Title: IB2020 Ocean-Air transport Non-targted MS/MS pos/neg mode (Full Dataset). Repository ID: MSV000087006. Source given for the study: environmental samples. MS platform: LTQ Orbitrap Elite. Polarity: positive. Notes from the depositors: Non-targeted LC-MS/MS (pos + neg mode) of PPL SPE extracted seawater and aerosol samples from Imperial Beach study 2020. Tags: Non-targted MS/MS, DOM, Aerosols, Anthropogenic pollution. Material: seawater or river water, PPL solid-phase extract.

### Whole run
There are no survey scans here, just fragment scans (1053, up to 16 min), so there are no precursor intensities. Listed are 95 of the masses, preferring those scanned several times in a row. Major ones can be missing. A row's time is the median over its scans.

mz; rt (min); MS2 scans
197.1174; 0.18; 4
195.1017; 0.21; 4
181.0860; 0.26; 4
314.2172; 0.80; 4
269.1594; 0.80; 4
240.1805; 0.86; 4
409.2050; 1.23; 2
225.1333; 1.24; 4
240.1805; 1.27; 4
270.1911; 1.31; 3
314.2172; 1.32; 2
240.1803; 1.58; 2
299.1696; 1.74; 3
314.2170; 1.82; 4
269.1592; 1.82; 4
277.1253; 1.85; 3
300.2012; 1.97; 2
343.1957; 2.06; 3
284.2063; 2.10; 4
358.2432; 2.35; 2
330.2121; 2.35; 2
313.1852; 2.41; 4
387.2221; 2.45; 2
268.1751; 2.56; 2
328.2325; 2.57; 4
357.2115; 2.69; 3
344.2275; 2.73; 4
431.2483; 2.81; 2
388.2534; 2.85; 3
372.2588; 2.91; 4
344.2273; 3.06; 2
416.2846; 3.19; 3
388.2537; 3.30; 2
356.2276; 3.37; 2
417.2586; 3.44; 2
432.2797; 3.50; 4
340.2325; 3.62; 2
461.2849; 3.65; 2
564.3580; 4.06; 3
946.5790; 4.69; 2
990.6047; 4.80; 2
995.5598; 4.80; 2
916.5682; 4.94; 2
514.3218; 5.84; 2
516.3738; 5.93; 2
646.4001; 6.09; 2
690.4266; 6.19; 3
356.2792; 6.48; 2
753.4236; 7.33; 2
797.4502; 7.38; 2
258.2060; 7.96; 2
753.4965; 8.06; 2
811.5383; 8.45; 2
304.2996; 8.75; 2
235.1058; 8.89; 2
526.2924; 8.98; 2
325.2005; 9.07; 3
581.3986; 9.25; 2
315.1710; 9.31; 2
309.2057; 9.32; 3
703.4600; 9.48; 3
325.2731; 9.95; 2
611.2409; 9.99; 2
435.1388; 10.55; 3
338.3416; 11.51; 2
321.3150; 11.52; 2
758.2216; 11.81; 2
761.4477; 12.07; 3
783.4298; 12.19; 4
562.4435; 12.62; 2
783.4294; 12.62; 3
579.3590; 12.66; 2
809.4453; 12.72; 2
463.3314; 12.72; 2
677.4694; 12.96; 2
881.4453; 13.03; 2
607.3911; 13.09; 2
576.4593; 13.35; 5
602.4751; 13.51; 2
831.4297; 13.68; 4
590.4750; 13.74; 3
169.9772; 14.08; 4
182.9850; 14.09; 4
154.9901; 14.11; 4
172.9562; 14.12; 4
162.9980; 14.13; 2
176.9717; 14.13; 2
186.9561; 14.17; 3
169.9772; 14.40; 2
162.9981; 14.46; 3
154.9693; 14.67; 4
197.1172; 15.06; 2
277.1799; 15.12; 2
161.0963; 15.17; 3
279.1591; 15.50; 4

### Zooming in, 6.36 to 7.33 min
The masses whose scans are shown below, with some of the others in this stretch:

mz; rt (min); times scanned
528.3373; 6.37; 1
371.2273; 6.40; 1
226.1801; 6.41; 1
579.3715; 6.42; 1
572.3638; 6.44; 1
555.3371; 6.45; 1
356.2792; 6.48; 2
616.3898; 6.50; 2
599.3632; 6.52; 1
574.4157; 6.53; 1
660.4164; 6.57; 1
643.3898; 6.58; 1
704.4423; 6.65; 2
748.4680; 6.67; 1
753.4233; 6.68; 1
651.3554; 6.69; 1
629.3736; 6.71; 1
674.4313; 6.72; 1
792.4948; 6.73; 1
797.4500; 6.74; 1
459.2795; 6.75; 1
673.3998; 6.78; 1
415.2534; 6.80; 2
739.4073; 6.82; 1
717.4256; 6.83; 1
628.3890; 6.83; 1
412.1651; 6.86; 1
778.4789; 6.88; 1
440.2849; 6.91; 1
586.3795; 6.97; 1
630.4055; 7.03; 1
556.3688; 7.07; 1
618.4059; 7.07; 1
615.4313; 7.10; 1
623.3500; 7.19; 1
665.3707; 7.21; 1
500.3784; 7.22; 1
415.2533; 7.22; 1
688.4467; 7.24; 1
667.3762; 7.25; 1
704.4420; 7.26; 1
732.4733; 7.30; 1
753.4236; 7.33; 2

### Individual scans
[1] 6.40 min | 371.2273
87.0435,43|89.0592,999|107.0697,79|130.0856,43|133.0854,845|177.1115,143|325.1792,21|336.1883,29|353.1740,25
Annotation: Tentatively Octaethylene glycol, OCCOCCOCCOCCOCCOCCOCCOCCO (C16H34O9, [M+H]+).
Possible structures for C16H34O9 [M+H]+ (probability): 57% Octaethylene glycol, OCCOCCOCCOCCOCCOCCOCCOCCO; 43% other

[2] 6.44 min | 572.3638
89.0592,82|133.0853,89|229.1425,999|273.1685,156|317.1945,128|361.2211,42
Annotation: Tentatively O=C(CCCCCCCCC(=O)OCCOCCOCCOCCO)OCCOCCOCCOCCO (C26H50O12, [M+NH4]+).
Possible structures for C26H50O12 [M+NH4]+ (probability): 67% O=C(CCCCCCCCC(=O)OCCOCCOCCOCCO)OCCOCCOCCOCCO; 33% other

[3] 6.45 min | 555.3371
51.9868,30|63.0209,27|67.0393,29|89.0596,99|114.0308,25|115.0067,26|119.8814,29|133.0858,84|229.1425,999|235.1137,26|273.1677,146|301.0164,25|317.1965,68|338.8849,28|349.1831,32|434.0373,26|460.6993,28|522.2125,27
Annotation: Comes out with scan 2, and the two masses fit one molecule, C26H50O12, as [M+NH4]+ there and [M+H]+ here. [M+H]+ of C26H50O12; a weak lead is O=C(CCCCCCCCC(=O)OCCOCCOCCOCCO)OCCOCCOCCOCCO or something close to it.
Possible structures for C26H50O12 [M+H]+ (probability): 41% O=C(CCCCCCCCC(=O)OCCOCCOCCOCCO)OCCOCCOCCOCCO; 8% O=C(O)CCCCCCCCC(=O)OCCOCCOCCOCCOCCOCCOCCOCCO (in silico); 51% other

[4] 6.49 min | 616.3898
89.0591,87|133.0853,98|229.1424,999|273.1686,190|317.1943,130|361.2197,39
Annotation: C28H58NO13+; most likely C28H54O13 as [M+NH4]+. No structure assigned.
Possible structures for C28H54O13 [M+NH4]+ (probability): 9% O=C(CCCCCCCCC(=O)OCCOCCOCCOCCOCCO)OCCOCCOCCOCCO (in silico); 7% O=C(O)CCCCCCCCC(=O)OCCOCCOCCOCCOCCOCCOCCOCCOCCO (in silico); 84% other

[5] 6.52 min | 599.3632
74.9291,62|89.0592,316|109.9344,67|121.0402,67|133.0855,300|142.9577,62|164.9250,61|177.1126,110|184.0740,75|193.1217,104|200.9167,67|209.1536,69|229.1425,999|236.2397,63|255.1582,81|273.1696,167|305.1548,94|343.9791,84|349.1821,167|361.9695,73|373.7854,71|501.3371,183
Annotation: Comes out with scan 4, and together they fit one molecule, C28H54O13, as [M+NH4]+ there and [M+H]+ here. The ion is then C28H55O13+.
Possible structures for C28H58O15 [M+H-2H2O]+ (probability): 26% HO-PEG14-OH, OCCOCCOCCOCCOCCOCCOCCOCCOCCOCCOCCOCCOCCOCCO; 74% other

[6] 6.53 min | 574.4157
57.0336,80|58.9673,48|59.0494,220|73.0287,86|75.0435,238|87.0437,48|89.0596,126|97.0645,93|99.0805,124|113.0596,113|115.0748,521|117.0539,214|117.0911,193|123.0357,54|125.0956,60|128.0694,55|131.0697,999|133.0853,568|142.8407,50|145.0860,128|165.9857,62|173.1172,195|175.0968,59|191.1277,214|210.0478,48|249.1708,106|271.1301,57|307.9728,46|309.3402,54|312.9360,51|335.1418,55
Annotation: C27H60NO11+; most likely C27H56O11 as [M+NH4]+. No structure assigned.

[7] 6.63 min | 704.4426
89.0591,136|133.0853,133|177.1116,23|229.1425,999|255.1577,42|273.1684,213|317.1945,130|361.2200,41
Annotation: C32H66NO15+; most likely C32H62O15 as [M+NH4]+. No structure assigned.
Possible structures for C32H62O15 [M+NH4]+ (probability): 12% O=C(O)CCCCCCCCC(=O)OCCOCCOCCOCCOCCOCCOCCOCCOCCOCCOCCO (in silico); 4% O=C(CCCCCCCCC(=O)OCCOCCOCCOCCOCCOCCO)OCCOCCOCCOCCOCCO (in silico); 84% other

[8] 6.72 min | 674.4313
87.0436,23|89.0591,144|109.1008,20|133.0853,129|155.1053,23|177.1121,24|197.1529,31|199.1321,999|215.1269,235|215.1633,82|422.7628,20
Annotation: C31H64NO14+; most likely C31H60O14 as [M+NH4]+. No structure assigned.

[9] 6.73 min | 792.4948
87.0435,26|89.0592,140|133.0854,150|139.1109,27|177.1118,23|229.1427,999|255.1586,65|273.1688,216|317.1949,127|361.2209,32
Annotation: C36H74NO17+; most likely C36H70O17 as [M+NH4]+. No structure assigned.

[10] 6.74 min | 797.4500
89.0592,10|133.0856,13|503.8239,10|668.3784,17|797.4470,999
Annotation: Comes out with scan 9, and together they fit one molecule, C36H70O17, as [M+NH4]+ there and [M+Na]+ here. That would make the ion C36H70NaO17+.

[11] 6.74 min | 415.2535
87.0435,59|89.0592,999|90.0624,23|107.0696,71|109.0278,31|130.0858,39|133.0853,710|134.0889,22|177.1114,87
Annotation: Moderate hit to Nonaethylene glycol, OCCOCCOCCOCCOCCOCCOCCOCCOCCO; C18H38O10 as [M+H]+. The formula is firmer than the structure.

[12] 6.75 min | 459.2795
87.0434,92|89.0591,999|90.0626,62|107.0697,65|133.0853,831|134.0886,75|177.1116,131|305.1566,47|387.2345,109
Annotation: [M+H]+ of C20H42O11, probably decaethylene glycol, OCCOCCOCCOCCOCCOCCOCCOCCOCCOCCO. Class: Organooxygen compounds.
Possible structures for C20H42O11 [M+H]+ (probability): 71% decaethylene glycol, OCCOCCOCCOCCOCCOCCOCCOCCOCCOCCO; 29% other

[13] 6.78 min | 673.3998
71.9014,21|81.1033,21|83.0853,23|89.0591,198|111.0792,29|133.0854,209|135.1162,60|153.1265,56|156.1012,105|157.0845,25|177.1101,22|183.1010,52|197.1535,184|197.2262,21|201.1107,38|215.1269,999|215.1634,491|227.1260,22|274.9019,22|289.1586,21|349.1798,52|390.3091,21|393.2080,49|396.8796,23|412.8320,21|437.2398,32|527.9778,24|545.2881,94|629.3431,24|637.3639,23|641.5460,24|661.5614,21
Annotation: Ion formula probably C31H61O15+. Another ion of the same compound would help confirm this.

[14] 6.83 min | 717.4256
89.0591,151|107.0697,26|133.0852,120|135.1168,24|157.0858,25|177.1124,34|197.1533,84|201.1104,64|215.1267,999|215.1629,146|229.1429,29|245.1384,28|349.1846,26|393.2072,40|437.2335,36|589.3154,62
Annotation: Ion formula probably C33H65O16+. Another ion of the same compound would help confirm this.

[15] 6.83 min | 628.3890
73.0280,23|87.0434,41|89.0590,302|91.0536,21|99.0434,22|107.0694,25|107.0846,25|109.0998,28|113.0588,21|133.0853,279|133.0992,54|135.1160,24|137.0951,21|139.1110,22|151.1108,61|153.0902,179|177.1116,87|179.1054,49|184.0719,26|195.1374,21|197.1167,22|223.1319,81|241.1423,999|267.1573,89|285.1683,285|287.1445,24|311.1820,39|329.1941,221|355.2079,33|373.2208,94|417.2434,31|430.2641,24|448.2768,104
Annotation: By mass alone: 153.0902 C9H13O2+, 151.1108 C10H15O+, 89.0590 C4H9O2+. Often a marker: 89.0590 (polyethylene glycol unit); isomers are possible.

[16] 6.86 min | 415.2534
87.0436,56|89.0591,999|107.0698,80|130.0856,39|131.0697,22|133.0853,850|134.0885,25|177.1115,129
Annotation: [M+H]+ of C18H38O10. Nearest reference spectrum Nonaethylene glycol, OCCOCCOCCOCCOCCOCCOCCOCCOCCO; the fit is partial, so an isomer is as likely.

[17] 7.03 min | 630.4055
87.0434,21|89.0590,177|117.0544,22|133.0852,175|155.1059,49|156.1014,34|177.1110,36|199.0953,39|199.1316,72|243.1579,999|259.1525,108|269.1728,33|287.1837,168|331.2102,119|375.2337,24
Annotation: C29H60NO13+; most likely C29H56O13 as [M+NH4]+. No structure assigned.
Possible structures for C29H56O13 [M+NH4]+ (probability): 9% O=C(O)CCCCCCCCCC(=O)OCCOCCOCCOCCOCCOCCOCCOCCOCCO (in silico); 3% O=C(CCCCCCCCCC(=O)OCCOCCOCCOCCOCCO)OCCOCCOCCOCCO (in silico); 88% other

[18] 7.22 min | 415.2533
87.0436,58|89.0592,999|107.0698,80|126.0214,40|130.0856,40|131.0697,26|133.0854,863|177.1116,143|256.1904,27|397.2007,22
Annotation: [M+H]+ of C18H38O10. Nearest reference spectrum Nonaethylene glycol, OCCOCCOCCOCCOCCOCCOCCOCCOCCO; the fit is partial, so an isomer is as likely. Class: Organic oxygen compounds > Organooxygen compounds.

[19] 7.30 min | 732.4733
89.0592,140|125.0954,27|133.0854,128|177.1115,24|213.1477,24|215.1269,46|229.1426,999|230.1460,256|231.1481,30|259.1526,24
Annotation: By mass alone: 89.0592 C4H9O2+.

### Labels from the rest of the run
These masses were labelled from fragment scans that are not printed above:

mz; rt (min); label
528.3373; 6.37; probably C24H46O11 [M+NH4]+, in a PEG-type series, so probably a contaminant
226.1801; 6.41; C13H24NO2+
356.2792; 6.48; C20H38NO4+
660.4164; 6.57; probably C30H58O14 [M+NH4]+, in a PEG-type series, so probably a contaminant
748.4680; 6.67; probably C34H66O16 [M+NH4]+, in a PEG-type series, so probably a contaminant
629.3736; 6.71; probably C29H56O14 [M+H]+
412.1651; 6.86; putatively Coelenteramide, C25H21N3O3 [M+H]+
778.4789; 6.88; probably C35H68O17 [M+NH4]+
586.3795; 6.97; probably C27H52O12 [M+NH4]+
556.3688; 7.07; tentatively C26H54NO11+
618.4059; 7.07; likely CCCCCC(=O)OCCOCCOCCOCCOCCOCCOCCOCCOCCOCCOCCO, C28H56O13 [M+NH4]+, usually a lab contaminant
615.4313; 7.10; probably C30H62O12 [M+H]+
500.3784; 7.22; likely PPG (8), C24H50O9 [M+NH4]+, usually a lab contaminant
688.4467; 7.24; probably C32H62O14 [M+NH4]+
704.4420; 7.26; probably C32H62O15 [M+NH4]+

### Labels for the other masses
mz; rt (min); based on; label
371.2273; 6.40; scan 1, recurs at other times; tentatively Octaethylene glycol, C16H34O9 [M+H]+, usually a lab contaminant (perhaps background, or a peak's tail)
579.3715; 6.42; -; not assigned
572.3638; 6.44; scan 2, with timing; probably [M+NH4]+ of the molecule that gives 555.3371 (tentatively O=C(CCCCCCCCC(=O)OCCOCCOCCOCCO)OCCOCCOCCOCCO or an isomer), usually a lab contaminant
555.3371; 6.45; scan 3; tentatively O=C(CCCCCCCCC(=O)OCCOCCOCCOCCO)OCCOCCOCCOCCO or an isomer, C26H50O12 [M+H]+, usually a lab contaminant
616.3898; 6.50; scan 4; probably C28H54O13 [M+NH4]+, in a PEG-type series, so probably a contaminant
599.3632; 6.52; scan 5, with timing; probably [M+H]+ of the molecule that gives 616.3898 (C28H54O13), in a PEG-type series, so probably a contaminant
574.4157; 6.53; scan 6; probably C27H56O11 [M+NH4]+
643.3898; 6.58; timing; probably [M+H]+ of the molecule that gives 660.4164 (C30H58O14), in a PEG-type series, so probably a contaminant
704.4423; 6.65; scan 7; probably C32H62O15 [M+NH4]+, in a PEG-type series, so probably a contaminant
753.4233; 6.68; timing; probably [M+Na]+ of the molecule that gives 748.4680 (C34H66O16), in a PEG-type series, so probably a contaminant
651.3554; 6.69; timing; probably [M+Na]+ of the molecule that gives 629.3736 (C29H56O14)
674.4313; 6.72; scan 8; probably C31H60O14 [M+NH4]+
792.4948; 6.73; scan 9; probably C36H70O17 [M+NH4]+, in a PEG-type series, so probably a contaminant
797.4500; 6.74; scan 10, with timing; probably [M+Na]+ of the molecule that gives 792.4948 (C36H70O17), in a PEG-type series, so probably a contaminant
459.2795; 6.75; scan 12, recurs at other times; likely decaethylene glycol, C20H42O11 [M+H]+, usually a lab contaminant (perhaps background, or a peak's tail)
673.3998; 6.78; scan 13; tentatively C31H61O15+
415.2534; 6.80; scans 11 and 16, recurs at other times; tentatively Nonaethylene glycol or an isomer, C18H38O10 [M+H]+, usually a lab contaminant (perhaps background, or a peak's tail)
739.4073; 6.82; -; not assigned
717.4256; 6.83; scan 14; tentatively C33H65O16+
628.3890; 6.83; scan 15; not assigned
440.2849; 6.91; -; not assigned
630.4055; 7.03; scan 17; probably C29H56O13 [M+NH4]+
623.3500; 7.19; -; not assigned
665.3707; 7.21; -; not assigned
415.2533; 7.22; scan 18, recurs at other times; tentatively Nonaethylene glycol or an isomer, C18H38O10 [M+H]+, usually a lab contaminant (perhaps background, or a peak's tail)
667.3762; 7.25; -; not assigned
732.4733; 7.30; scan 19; not assigned
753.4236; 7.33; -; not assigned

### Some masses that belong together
- At 6.45 min, 2 masses probably come from one molecule, tentatively O=C(CCCCCCCCC(=O)OCCOCCOCCOCCO)OCCOCCOCCOCCO or an isomer (C26H50O12), usually a lab contaminant: 555.3371 [M+H]+ and 572.3638 [M+NH4]+.
- At 6.50 min, 2 masses probably come from one molecule, C28H54O13, in a PEG-type series, so probably a contaminant: 616.3898 [M+NH4]+ and 599.3632 [M+H]+.
- At 6.57 min, 2 masses probably come from one molecule, C30H58O14, in a PEG-type series, so probably a contaminant: 660.4164 [M+NH4]+ and 643.3898 [M+H]+.
- At 6.67 min, 2 masses probably come from one molecule, C34H66O16, in a PEG-type series, so probably a contaminant: 748.4680 [M+NH4]+ and 753.4233 [M+Na]+.
- At 6.71 min, 2 masses probably come from one molecule, C29H56O14: 629.3736 [M+H]+ and 651.3554 [M+Na]+.
- At 6.73 min, 2 masses probably come from one molecule, C36H70O17, in a PEG-type series, so probably a contaminant: 792.4948 [M+NH4]+ and 797.4500 [M+Na]+.